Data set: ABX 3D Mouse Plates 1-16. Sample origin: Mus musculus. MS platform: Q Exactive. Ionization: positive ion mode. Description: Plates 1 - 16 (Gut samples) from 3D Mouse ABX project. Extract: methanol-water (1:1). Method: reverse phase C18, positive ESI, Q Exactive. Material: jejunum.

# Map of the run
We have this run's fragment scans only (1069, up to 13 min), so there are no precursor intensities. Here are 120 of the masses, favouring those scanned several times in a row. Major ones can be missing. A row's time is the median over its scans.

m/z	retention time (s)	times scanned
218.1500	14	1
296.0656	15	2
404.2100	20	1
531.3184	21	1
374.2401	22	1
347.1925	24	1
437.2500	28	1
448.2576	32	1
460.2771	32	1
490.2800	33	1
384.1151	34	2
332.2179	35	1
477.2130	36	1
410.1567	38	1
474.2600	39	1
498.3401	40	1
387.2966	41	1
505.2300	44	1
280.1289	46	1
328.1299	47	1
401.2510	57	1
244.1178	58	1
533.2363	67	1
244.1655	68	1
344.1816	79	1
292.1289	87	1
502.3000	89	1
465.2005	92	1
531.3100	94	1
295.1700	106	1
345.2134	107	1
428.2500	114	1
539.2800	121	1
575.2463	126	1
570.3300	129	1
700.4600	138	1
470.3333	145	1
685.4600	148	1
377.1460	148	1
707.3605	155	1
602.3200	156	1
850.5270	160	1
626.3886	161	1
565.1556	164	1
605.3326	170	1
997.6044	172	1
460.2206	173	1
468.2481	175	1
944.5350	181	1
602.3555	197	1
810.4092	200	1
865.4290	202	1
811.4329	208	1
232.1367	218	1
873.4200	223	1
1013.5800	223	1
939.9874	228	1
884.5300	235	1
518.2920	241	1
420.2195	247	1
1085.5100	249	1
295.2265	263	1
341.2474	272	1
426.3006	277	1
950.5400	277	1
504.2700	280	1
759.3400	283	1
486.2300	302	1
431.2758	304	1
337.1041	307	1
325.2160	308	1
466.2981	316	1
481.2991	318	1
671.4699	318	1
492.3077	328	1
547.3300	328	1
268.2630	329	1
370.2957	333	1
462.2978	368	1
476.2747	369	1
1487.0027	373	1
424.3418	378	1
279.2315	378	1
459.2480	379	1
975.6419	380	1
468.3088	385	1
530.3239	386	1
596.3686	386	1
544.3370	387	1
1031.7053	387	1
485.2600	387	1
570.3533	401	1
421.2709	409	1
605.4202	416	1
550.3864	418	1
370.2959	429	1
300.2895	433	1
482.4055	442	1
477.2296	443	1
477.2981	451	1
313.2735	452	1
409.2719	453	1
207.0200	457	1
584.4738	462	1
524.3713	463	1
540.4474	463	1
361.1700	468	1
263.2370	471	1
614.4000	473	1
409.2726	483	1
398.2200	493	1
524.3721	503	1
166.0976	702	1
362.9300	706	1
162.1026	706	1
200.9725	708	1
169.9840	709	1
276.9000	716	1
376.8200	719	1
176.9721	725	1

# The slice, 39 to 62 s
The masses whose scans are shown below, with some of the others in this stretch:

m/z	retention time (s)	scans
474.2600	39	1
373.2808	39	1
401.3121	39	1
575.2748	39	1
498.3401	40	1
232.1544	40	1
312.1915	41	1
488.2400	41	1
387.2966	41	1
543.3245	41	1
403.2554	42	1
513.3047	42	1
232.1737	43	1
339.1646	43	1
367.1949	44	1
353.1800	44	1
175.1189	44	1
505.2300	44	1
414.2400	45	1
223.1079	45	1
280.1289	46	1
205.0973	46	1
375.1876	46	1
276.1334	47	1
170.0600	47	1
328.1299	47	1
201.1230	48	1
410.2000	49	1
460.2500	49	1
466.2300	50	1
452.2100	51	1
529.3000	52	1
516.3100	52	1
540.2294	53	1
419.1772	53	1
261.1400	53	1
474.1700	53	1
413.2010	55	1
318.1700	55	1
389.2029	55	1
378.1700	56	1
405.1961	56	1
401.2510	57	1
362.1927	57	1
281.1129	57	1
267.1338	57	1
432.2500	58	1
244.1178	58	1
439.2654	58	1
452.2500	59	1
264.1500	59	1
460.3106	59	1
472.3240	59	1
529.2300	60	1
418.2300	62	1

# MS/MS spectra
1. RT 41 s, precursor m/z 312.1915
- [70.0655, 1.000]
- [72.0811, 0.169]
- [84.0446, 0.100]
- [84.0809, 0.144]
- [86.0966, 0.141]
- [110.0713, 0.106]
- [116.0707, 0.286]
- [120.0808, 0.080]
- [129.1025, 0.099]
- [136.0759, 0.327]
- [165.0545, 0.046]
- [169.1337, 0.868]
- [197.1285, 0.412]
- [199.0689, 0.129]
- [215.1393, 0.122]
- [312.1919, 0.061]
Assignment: Likely formula C15H25N3O4 ([M+H]+, ion C15H26N3O4+).
Assigned peaks: 312.1919 C15H26N3O4+ (precursor); 215.1393 C10H19N2O3+ (loss of C5H7NO); 197.1285 C10H17N2O2+ (loss of C5H9NO2); 169.1337 C9H17N2O+ (loss of C6H9NO3); 165.0545 C9H9O3+ (loss of C6H17N3O); 136.0759 C8H10NO+ (loss of C7H16N2O3); 120.0808 C8H10N+ (loss of C7H16N2O4); 116.0707 C5H10NO2+ (loss of C10H16N2O2); 110.0713 C5H8N3+; 86.0966 C5H12N+; 84.0809 C5H10N+; 84.0446 C4H6NO+; 72.0811 C4H10N+; 70.0655 C4H8N+

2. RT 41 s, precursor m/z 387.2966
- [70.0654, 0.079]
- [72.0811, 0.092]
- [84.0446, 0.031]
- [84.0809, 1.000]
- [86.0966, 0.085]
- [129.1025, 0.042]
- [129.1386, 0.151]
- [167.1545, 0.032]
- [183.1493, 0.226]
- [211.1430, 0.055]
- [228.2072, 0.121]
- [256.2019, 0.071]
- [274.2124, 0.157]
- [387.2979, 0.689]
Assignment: Likely formula C19H38N4O4 ([M+H]+, ion C19H39N4O4+). Class: Carboxylic acids and derivatives.
Assigned peaks: 387.2979 C19H39N4O4+ (precursor); 274.2124 C13H28N3O3+ (loss of C6H11NO); 256.2019 C13H26N3O2+ (loss of C6H13NO2); 228.2072 C12H26N3O+ (loss of C7H13NO3); 183.1493 C10H19N2O+; 129.1386 C7H17N2+; 86.0966 C5H12N+; 84.0809 C5H10N+; 72.0811 C4H10N+; 70.0654 C4H8N+

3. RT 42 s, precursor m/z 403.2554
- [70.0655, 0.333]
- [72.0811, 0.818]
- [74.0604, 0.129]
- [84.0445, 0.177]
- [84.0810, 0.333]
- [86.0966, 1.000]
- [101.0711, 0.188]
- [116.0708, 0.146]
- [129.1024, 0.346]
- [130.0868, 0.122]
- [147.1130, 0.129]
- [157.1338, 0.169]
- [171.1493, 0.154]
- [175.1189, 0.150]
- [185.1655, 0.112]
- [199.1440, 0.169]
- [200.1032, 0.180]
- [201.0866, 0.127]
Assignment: Likely formula C18H34N4O6 ([M+H]+, ion C18H35N4O6+).
Assigned peaks: 201.0866 C8H13N2O4+; 200.1032 C8H14N3O3+; 199.1440 C10H19N2O2+; 185.1655 C10H21N2O+; 175.1189 C6H15N4O2+; 171.1493 C9H19N2O+; 157.1338 C8H17N2O+; 147.1130 C6H15N2O2+; 130.0868 C6H12NO2+; 116.0708 C5H10NO2+; 101.0711 C4H9N2O+; 86.0966 C5H12N+; 84.0810 C5H10N+; 84.0445 C4H6NO+; 74.0604 C3H8NO+; 72.0811 C4H10N+; 70.0655 C4H8N+

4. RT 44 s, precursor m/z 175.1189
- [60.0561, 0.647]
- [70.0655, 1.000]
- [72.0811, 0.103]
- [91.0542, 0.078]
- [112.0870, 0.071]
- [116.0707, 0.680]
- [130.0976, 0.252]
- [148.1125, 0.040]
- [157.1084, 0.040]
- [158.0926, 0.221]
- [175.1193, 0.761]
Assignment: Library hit: Arginine; C6H14N4O2; [M+H]+; C(CCC(N)C(=O)O)NC(=N)N. Compound class: Organic acids and derivatives / Carboxylic acids and derivatives.
Assigned peaks: 175.1193 C6H15N4O2+ (precursor); 158.0926 C6H12N3O2+ (loss of NH3); 157.1084 C6H13N4O+ (loss of H2O); 130.0976 C5H12N3O+ (loss of CH3NO); 116.0707 C5H10NO2+ (loss of CH5N3); 112.0870 C5H10N3+ (loss of CH5NO2); 72.0811 C4H10N+ (loss of C2H5N3O2); 70.0655 C4H8N+ (loss of C2H7N3O2)

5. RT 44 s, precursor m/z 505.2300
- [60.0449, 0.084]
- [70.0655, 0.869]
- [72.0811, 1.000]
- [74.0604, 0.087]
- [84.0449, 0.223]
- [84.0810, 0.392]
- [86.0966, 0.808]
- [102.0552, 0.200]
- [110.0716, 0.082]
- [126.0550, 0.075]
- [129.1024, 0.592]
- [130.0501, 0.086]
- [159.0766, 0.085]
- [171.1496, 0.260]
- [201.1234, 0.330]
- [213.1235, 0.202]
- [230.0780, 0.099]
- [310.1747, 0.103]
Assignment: Likely formula C12H16N2O4 ([2M+H]+, ion C24H33N4O8+). This ion alone may not settle the call.
Assigned peaks: 230.0780 C8H12N3O5+; 213.1235 C10H17N2O3+; 201.1234 C9H17N2O3+; 171.1496 C9H19N2O+; 159.0766 C6H11N2O3+; 130.0501 C5H8NO3+; 126.0550 C6H8NO2+; 110.0716 C5H8N3+; 102.0552 C4H8NO2+; 86.0966 C5H12N+; 84.0810 C5H10N+; 84.0449 C4H6NO+; 74.0604 C3H8NO+; 72.0811 C4H10N+; 70.0655 C4H8N+; 60.0449 C2H6NO+

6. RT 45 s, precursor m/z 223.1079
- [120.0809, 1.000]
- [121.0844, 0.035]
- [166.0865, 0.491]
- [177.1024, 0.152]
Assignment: Glycyl-L-phenylalanine, C11H14N2O3, [M+H]+, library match (level 2). SMILES NCC(=O)NC(Cc1ccccc1)C(=O)O. Compound class: Carboxylic acids and derivatives.
Assigned peaks: 177.1024 C10H13N2O+ (loss of CH2O2); 166.0865 C9H12NO2+ (loss of C2H3NO); 120.0809 C8H10N+ phenylalanine immonium

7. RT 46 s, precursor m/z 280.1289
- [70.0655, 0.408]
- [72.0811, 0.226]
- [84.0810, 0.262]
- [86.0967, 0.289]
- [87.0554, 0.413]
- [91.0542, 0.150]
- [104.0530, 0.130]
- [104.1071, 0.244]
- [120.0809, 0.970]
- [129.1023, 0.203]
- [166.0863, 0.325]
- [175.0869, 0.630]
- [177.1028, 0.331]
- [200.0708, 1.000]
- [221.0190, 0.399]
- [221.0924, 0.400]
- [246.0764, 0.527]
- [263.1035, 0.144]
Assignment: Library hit: asparaginyl-phenylalanine; C13H17N3O4; [M+H]+; NC(=O)CC(N)C(=O)NC(Cc1ccccc1)C(=O)O. Compound class: Carboxylic acids and derivatives.
Assigned peaks: 263.1035 C13H15N2O4+ (loss of NH3); 221.0924 C11H13N2O3+ (loss of C2H5NO); 200.0708 C12H10NO2+; 177.1028 C10H13N2O+ (loss of C3H5NO3); 175.0869 C10H11N2O+ (loss of C3H7NO3); 166.0863 C9H12NO2+ (loss of C4H6N2O2); 120.0809 C8H10N+ phenylalanine immonium; 91.0542 C7H7+ benzyl/tropylium; 87.0554 C3H7N2O+ (loss of C10H11NO3); 86.0967 C5H12N+ (loss of C8H6N2O4); 84.0810 C5H10N+ (loss of C8H8N2O4); 72.0811 C4H10N+; 70.0655 C4H8N+

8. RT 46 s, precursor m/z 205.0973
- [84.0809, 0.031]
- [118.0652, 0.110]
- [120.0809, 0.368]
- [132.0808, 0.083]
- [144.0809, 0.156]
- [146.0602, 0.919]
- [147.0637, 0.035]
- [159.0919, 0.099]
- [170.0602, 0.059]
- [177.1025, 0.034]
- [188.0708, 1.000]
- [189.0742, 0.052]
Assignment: Level 2: Tryptophan | C11H12N2O2 | [M+H]+ | C(=O)(O)C(N)Cc1c[nH]c2ccccc12 The isomer O=C(O)CNCc1c[nH]c2ccccc12 fits about as well. Compound class: Organoheterocyclic compounds > Indoles and derivatives.
Assigned peaks: 188.0708 C11H10NO2+ (loss of NH3); 170.0602 C11H8NO+ (loss of H2O + NH3); 159.0919 C10H11N2+ (loss of CH2O2); 146.0602 C9H8NO+ (loss of C2H5NO); 144.0809 C10H10N+ (loss of CH3NO2); 132.0808 C9H10N+ (loss of C2H3NO2); 118.0652 C8H8N+ (loss of C3H5NO2)

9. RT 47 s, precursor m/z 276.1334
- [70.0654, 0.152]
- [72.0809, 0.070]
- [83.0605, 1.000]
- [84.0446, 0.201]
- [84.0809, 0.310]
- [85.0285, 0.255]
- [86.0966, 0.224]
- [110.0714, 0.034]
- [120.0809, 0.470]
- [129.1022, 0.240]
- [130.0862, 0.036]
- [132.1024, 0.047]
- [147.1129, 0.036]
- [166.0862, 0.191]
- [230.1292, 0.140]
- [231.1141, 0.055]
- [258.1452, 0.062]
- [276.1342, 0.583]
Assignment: Ion formula C14H18N3O3+; adduct and structure open. Class: Carboxylic acids and derivatives.
Assigned peaks: 276.1342 C14H18N3O3+ (precursor); 231.1141 C13H15N2O2+ (loss of CH3NO); 230.1292 C13H16N3O+ (loss of CH2O2); 166.0862 C9H12NO2+ (loss of C5H6N2O); 132.1024 C6H14NO2+ (loss of C8H4N2O); 120.0809 C8H10N+ (loss of C6H8N2O3); 86.0966 C5H12N+ (loss of C9H6N2O3); 85.0285 C4H5O2+ (loss of C10H13N3O); 84.0809 C5H10N+ (loss of C9H8N2O3); 84.0446 C4H6NO+ (loss of C10H12N2O2); 83.0605 C4H7N2+ (loss of C10H11NO3); 72.0809 C4H10N+; 70.0654 C4H8N+

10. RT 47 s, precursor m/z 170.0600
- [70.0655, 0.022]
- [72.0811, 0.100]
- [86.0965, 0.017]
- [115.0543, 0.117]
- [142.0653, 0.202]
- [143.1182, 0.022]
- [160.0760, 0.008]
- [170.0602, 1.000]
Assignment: Ion formula C11H8NO+; adduct and structure open.
Assigned peaks: 170.0602 C11H8NO+ (precursor); 142.0653 C10H8N+ (loss of CO); 115.0543 C9H7+ (loss of C2HNO)

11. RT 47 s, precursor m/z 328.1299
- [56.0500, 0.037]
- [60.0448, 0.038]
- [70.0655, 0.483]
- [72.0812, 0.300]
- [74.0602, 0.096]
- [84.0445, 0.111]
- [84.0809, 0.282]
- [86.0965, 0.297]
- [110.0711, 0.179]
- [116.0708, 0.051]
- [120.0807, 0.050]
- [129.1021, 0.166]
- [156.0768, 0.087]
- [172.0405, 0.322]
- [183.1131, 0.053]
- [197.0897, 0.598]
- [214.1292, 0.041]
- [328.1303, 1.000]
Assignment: Likely formula C12H23N3O4S ([M+Na]+, ion C12H23N3NaO4S+).
Assigned peaks: 328.1303 C12H23N3NaO4S+ (precursor); 197.0897 C7H14N2NaO3+ (loss of C5H9NOS); 183.1131 C9H15N2O2+ (loss of C3H8NNaO2S); 156.0768 C6H10N3O2+ (loss of C6H13NaO2S); 120.0807 C8H10N+; 116.0708 C5H10NO2+; 110.0711 C5H8N3+; 86.0965 C5H12N+; 84.0809 C5H10N+; 84.0445 C4H6NO+; 74.0602 C3H8NO+; 72.0812 C4H10N+; 70.0655 C4H8N+; 60.0448 C2H6NO+; 56.0500 C3H6N+

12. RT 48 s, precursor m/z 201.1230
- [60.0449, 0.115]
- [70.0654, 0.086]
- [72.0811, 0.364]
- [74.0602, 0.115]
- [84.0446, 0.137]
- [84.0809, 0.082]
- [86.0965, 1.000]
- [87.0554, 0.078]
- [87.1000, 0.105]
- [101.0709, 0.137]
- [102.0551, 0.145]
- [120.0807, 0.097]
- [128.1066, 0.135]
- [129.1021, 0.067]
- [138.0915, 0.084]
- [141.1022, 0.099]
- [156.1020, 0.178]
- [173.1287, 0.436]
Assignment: Likely formula C9H16N2O3 ([M+H]+, ion C9H17N2O3+). Class: Carboxylic acids and derivatives.
Assigned peaks: 173.1287 C8H17N2O2+ (loss of CO); 156.1020 C8H14NO2+ (loss of CH3NO); 141.1022 C7H13N2O+ (loss of C2H4O2); 138.0915 C8H12NO+ (loss of CH5NO2); 128.1066 C7H14NO+ (loss of C2H3NO2); 120.0807 C8H10N+; 102.0551 C4H8NO2+ (loss of C5H9NO); 101.0709 C4H9N2O+ (loss of C5H8O2); 87.0554 C3H7N2O+ (loss of C6H10O2); 86.0965 C5H12N+ (loss of C4H5NO3); 84.0809 C5H10N+ (loss of C4H7NO3); 84.0446 C4H6NO+ (loss of C5H11NO2); 74.0602 C3H8NO+ (loss of C6H9NO2); 72.0811 C4H10N+ (loss of C5H7NO3); 70.0654 C4H8N+ (loss of C5H9NO3); 60.0449 C2H6NO+ (loss of C7H11NO2)
Structure candidates for C9H16N2O3 [M+H]+, most likely first: Cyclo-(Ile-Ser), CCC(C)C1NC(=O)C(CO)NC1=O (0.29); CC(C)CC1N=C(O)C(CO)N=C1O (0.19); something else (0.52)

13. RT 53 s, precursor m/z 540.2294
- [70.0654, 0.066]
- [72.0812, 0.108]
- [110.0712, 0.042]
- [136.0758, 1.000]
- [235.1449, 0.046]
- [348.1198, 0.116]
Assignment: Likely formula C23H33N5O10 ([M+H]+, ion C23H34N5O10+). Class: Polypeptides.
Assigned peaks: 348.1198 C16H18N3O6+ (loss of C7H16N2O4); 235.1449 C13H19N2O2+; 136.0758 C8H10NO+; 110.0712 C5H8N3+; 72.0812 C4H10N+; 70.0654 C4H8N+

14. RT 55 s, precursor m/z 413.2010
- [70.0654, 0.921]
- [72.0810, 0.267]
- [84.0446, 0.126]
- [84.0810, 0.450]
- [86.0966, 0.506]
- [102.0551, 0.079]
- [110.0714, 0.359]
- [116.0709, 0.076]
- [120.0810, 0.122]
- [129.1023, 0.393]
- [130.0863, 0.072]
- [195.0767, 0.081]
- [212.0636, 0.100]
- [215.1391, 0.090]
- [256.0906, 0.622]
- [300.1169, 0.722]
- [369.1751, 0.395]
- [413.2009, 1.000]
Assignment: Likely formula C16H30N4O7 ([M+Na]+, ion C16H30N4NaO7+).
Assigned peaks: 413.2009 C16H30N4NaO7+ (precursor); 369.1751 C14H26N4NaO6+ (loss of C2H4O); 300.1169 C10H19N3NaO6+ (loss of C6H11NO); 256.0906 C8H15N3NaO5+ (loss of C8H15NO2); 215.1391 C10H19N2O3+ (loss of C6H11N2NaO4); 212.0636 C6H11N3NaO4+; 195.0767 C9H11N2O3+; 130.0863 C6H12NO2+; 120.0810 C8H10N+; 116.0709 C5H10NO2+; 110.0714 C5H8N3+; 102.0551 C4H8NO2+; 86.0966 C5H12N+; 84.0810 C5H10N+; 84.0446 C4H6NO+; 72.0810 C4H10N+; 70.0654 C4H8N+

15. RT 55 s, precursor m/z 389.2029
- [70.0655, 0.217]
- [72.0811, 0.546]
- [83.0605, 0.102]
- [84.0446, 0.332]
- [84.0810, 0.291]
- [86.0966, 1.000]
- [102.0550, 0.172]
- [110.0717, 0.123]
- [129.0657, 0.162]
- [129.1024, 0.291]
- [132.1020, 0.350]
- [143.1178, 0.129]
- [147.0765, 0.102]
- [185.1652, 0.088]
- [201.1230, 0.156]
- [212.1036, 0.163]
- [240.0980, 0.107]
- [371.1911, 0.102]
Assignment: Likely formula C16H28N4O7 ([M+H]+, ion C16H29N4O7+).
Assigned peaks: 240.0980 C10H14N3O4+ (loss of C6H15NO3); 212.1036 C9H14N3O3+ (loss of C7H15NO4); 201.1230 C9H17N2O3+ (loss of C7H12N2O4); 185.1652 C10H21N2O+; 147.0765 C5H11N2O3+; 143.1178 C7H15N2O+; 132.1020 C6H14NO2+; 129.0657 C5H9N2O2+; 110.0717 C5H8N3+; 102.0550 C4H8NO2+; 86.0966 C5H12N+; 84.0810 C5H10N+; 84.0446 C4H6NO+; 83.0605 C4H7N2+; 72.0811 C4H10N+; 70.0655 C4H8N+
Structure candidates for C16H28N4O7 [M+H]+, most likely first: Gln-Glu-Ile, CCC(C)C(NC(=O)C(CCC(=O)O)NC(=O)C(N)CCC(N)=O)C(=O)O (0.06); Glu-Gln-Ile, CCC(C)C(NC(=O)C(CCC(N)=O)NC(=O)C(N)CCC(=O)O)C(=O)O (0.04); something else (0.90)

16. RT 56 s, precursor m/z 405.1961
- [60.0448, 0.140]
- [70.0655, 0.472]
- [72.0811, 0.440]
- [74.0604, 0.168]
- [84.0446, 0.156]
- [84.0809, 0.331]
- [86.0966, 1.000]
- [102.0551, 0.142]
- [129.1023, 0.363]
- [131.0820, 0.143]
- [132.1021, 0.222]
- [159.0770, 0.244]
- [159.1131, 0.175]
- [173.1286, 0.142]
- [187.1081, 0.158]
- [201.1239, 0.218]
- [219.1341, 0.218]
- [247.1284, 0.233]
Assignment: Likely formula C16H28N4O8 ([M+H]+, ion C16H29N4O8+). Class: Polypeptides.
Assigned peaks: 247.1284 C10H19N2O5+ (loss of C6H10N2O3); 219.1341 C9H19N2O4+ (loss of C7H10N2O4); 201.1239 C9H17N2O3+; 187.1081 C8H15N2O3+; 173.1286 C8H17N2O2+; 159.1131 C7H15N2O2+; 159.0770 C6H11N2O3+; 132.1021 C6H14NO2+; 131.0820 C5H11N2O2+; 102.0551 C4H8NO2+; 86.0966 C5H12N+; 84.0809 C5H10N+; 84.0446 C4H6NO+; 74.0604 C3H8NO+; 72.0811 C4H10N+; 70.0655 C4H8N+; 60.0448 C2H6NO+

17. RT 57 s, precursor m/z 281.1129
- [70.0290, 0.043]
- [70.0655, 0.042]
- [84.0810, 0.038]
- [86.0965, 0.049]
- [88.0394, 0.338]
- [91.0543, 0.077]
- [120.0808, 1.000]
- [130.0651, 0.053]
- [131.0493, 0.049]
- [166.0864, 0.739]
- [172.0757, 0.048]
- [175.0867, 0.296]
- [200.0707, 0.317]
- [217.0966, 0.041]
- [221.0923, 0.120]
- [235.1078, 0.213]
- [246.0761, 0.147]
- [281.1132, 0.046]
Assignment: Level 2: Asp-Phe | C13H16N2O5 | [M+H]+ | NC(CC(=O)O)C(=O)NC(Cc1ccccc1)C(=O)O Stereochemistry is not determined. Belongs to Carboxylic acids and derivatives.
Assigned peaks: 281.1132 C13H17N2O5+ (precursor); 246.0761 C13H12NO4+ (loss of H2O + NH3); 235.1078 C12H15N2O3+ (loss of CH2O2); 221.0923 C11H13N2O3+ (loss of C2H4O2); 217.0966 C12H13N2O2+ (loss of CH2O2 + H2O); 200.0707 C12H10NO2+; 175.0867 C10H11N2O+ (loss of C3H6O4); 172.0757 C11H10NO+ (loss of C2H7NO4); 166.0864 C9H12NO2+ (loss of C4H5NO3); 131.0493 C9H7O+ (loss of C4H10N2O4); 130.0651 C9H8N+ (loss of C4H9NO5); 120.0808 C8H10N+ phenylalanine immonium; 91.0543 C7H7+ benzyl/tropylium; 88.0394 C3H6NO2+ (loss of C10H11NO3); 70.0290 C3H4NO+

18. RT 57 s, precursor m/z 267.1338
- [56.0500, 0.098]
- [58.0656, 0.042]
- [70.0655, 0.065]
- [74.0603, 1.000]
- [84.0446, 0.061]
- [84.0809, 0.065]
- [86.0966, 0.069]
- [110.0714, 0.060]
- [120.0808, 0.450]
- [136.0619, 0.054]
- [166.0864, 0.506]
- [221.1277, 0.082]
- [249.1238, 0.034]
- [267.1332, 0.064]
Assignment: Neutral formula C13H18N2O4 ([M+H]+); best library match H-Thr-Phe-OH, SMILES CC(O)C(N)C(=O)NC(Cc1ccccc1)C(=O)O. Isomers are not excluded. Belongs to Organic acids and derivatives / Carboxylic acids and derivatives.
Assigned peaks: 267.1332 C13H19N2O4+ (precursor); 249.1238 C13H17N2O3+ (loss of H2O); 221.1277 C12H17N2O2+ (loss of CH2O2); 166.0864 C9H12NO2+ (loss of C4H7NO2); 120.0808 C8H10N+ phenylalanine immonium; 86.0966 C5H12N+ (loss of C8H7NO4); 84.0809 C5H10N+ (loss of C8H9NO4); 84.0446 C4H6NO+ (loss of C9H13NO3); 74.0603 C3H8NO+ (loss of C10H11NO3); 70.0655 C4H8N+ (loss of C9H11NO4); 58.0656 C3H8N+; 56.0500 C3H6N+

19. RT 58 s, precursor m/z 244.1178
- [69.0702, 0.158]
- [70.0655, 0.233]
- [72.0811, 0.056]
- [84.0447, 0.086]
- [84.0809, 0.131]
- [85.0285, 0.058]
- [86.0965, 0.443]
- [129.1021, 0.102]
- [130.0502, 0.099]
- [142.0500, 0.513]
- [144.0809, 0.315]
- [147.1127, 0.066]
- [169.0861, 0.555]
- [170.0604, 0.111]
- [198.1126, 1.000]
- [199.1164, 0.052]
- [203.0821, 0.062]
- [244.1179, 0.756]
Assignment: Likely formula C11H17NO5 ([M+H]+, ion C11H18NO5+). Class: Carboxylic acids and derivatives.
Assigned peaks: 244.1179 C11H18NO5+ (precursor); 198.1126 C10H16NO3+ (loss of CH2O2); 169.0861 C9H13O3+ (loss of C2H5NO2); 144.0809 C10H10N+; 142.0500 C6H8NO3+ (loss of C5H10O2); 130.0502 C5H8NO3+ (loss of C6H10O2); 86.0965 C5H12N+ (loss of C6H6O5); 85.0285 C4H5O2+ (loss of C7H13NO3); 84.0809 C5H10N+ (loss of C6H8O5); 84.0447 C4H6NO+ (loss of C7H12O4); 72.0811 C4H10N+ (loss of C7H8O5); 70.0655 C4H8N+ (loss of C7H10O5); 69.0702 C5H9+ (loss of C6H9NO5)

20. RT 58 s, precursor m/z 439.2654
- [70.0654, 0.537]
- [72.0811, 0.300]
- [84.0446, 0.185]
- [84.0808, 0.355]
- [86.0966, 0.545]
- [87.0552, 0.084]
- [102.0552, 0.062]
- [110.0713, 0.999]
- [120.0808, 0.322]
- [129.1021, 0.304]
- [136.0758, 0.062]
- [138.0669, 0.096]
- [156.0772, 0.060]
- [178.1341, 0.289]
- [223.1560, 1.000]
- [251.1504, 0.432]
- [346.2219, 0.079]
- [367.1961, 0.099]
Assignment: Likely formula C20H34N6O5 ([M+H]+, ion C20H35N6O5+). Class: Polypeptides.
Assigned peaks: 251.1504 C12H19N4O2+ (loss of C8H16N2O3); 223.1560 C11H19N4O+; 178.1341 C10H16N3+; 156.0772 C6H10N3O2+; 138.0669 C6H8N3O+; 136.0758 C8H10NO+; 120.0808 C8H10N+; 110.0713 C5H8N3+; 102.0552 C4H8NO2+; 87.0552 C3H7N2O+; 86.0966 C5H12N+; 84.0808 C5H10N+; 84.0446 C4H6NO+; 72.0811 C4H10N+; 70.0654 C4H8N+

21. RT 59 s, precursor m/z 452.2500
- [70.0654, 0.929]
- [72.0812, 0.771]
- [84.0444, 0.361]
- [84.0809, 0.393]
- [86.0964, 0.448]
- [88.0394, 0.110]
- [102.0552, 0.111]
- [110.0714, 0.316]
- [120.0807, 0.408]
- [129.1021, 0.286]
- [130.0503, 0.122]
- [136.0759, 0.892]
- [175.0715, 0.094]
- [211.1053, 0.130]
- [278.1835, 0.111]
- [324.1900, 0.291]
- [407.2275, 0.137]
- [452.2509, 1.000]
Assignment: Likely formula C19H35N5O6 ([M+Na]+, ion C19H35N5NaO6+).
Assigned peaks: 452.2509 C19H35N5NaO6+ (precursor); 407.2275 C18H32N4NaO5+ (loss of CH3NO); 324.1900 C14H27N3NaO4+ (loss of C5H8N2O2); 211.1053 C8H16N2NaO3+; 175.0715 C6H11N2O4+; 136.0759 C8H10NO+; 130.0503 C5H8NO3+; 120.0807 C8H10N+; 110.0714 C5H8N3+; 102.0552 C4H8NO2+; 88.0394 C3H6NO2+; 86.0964 C5H12N+; 84.0809 C5H10N+; 84.0444 C4H6NO+; 72.0812 C4H10N+; 70.0654 C4H8N+

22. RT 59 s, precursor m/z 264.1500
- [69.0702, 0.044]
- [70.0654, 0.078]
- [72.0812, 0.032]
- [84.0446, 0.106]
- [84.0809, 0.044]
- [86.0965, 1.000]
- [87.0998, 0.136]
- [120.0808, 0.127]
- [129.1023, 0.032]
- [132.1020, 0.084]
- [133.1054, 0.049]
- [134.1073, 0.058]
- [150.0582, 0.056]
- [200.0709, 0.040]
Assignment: Ranked ion formulas (unconfirmed): C17H18N3+, score 0.10. By mass alone: 120.0808 C8H10N+, 86.0965 C5H12N+, 70.0654 C4H8N+. Commonly read as 86.0965 (leucine or isoleucine immonium), though other structures fit.

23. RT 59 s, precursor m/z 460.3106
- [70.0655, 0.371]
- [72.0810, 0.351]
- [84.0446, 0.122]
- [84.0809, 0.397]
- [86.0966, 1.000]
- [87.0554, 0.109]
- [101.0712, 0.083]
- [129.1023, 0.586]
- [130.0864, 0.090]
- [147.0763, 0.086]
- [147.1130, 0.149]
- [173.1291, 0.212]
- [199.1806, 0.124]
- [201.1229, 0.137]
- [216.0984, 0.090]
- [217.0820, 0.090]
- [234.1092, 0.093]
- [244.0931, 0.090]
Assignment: Likely formula C21H41N5O6 ([M+H]+, ion C21H42N5O6+). Class: Polypeptides.
Assigned peaks: 244.0931 C9H14N3O5+; 234.1092 C8H16N3O5+; 217.0820 C8H13N2O5+; 216.0984 C8H14N3O4+; 201.1229 C9H17N2O3+; 199.1806 C11H23N2O+; 173.1291 C8H17N2O2+; 147.1130 C6H15N2O2+; 147.0763 C5H11N2O3+; 130.0864 C6H12NO2+; 101.0712 C4H9N2O+; 87.0554 C3H7N2O+; 86.0966 C5H12N+; 84.0809 C5H10N+; 84.0446 C4H6NO+; 72.0810 C4H10N+; 70.0655 C4H8N+

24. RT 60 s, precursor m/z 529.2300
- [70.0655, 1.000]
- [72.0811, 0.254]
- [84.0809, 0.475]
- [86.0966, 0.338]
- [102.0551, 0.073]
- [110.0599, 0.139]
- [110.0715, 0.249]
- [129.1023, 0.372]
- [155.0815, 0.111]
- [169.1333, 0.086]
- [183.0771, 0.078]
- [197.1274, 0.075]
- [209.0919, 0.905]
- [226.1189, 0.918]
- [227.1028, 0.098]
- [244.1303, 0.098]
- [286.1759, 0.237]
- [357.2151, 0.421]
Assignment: By mass alone: 155.0815 C7H11N2O2+, 110.0715 C5H8N3+, 110.0599 C6H8NO+, 102.0551 C4H8NO2+, 86.0966 C5H12N+, 84.0809 C5H10N+, 72.0811 C4H10N+, 70.0655 C4H8N+. Commonly read as 110.0715 (histidine immonium), 86.0966 (leucine or isoleucine immonium), 84.0809 (lysine or pipecolate immonium), though other structures fit.

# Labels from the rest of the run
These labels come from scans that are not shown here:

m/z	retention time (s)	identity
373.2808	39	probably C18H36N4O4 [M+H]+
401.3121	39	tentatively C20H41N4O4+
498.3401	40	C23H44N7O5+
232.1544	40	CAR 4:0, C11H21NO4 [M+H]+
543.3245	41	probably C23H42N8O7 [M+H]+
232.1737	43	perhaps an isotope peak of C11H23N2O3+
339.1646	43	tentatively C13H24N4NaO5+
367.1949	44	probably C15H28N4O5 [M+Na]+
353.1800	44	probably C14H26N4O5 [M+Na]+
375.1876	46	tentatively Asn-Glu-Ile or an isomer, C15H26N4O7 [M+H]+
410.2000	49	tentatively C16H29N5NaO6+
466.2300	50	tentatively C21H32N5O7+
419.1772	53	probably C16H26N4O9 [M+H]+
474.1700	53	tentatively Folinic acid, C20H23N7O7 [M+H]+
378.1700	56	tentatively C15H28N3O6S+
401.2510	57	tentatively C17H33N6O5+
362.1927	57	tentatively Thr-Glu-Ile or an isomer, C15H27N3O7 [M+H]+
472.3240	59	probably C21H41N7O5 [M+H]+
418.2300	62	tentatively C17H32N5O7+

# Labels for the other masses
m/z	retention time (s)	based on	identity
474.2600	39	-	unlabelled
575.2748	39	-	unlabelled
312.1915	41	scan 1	probably C15H25N3O4 [M+H]+
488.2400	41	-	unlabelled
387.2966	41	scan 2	probably C19H38N4O4 [M+H]+
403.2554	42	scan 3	probably C18H34N4O6 [M+H]+
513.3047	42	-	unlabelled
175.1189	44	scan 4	putatively Arginine, C6H14N4O2 [M+H]+
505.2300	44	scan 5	probably C12H16N2O4 [2M+H]+
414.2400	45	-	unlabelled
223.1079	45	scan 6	putatively Glycyl-L-phenylalanine, C11H14N2O3 [M+H]+
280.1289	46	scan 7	putatively asparaginyl-phenylalanine, C13H17N3O4 [M+H]+
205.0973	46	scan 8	putatively Tryptophan or an isomer, C11H12N2O2 [M+H]+
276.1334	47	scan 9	C14H18N3O3+
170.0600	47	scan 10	C11H8NO+
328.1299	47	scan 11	probably C12H23N3O4S [M+Na]+
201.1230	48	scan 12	probably C9H16N2O3 [M+H]+
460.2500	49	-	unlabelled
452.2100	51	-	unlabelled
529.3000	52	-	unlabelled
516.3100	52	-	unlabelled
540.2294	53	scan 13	probably C23H33N5O10 [M+H]+
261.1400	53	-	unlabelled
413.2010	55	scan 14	probably C16H30N4O7 [M+Na]+
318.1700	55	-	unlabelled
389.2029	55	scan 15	probably C16H28N4O7 [M+H]+
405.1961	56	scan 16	probably C16H28N4O8 [M+H]+
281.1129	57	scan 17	putatively Asp-Phe, C13H16N2O5 [M+H]+
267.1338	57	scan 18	putatively H-Thr-Phe-OH, C13H18N2O4 [M+H]+
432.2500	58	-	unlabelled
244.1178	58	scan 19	probably C11H17NO5 [M+H]+
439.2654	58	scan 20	probably C20H34N6O5 [M+H]+
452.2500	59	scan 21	probably C19H35N5O6 [M+Na]+
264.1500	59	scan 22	unlabelled
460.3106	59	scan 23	probably C21H41N5O6 [M+H]+
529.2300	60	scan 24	unlabelled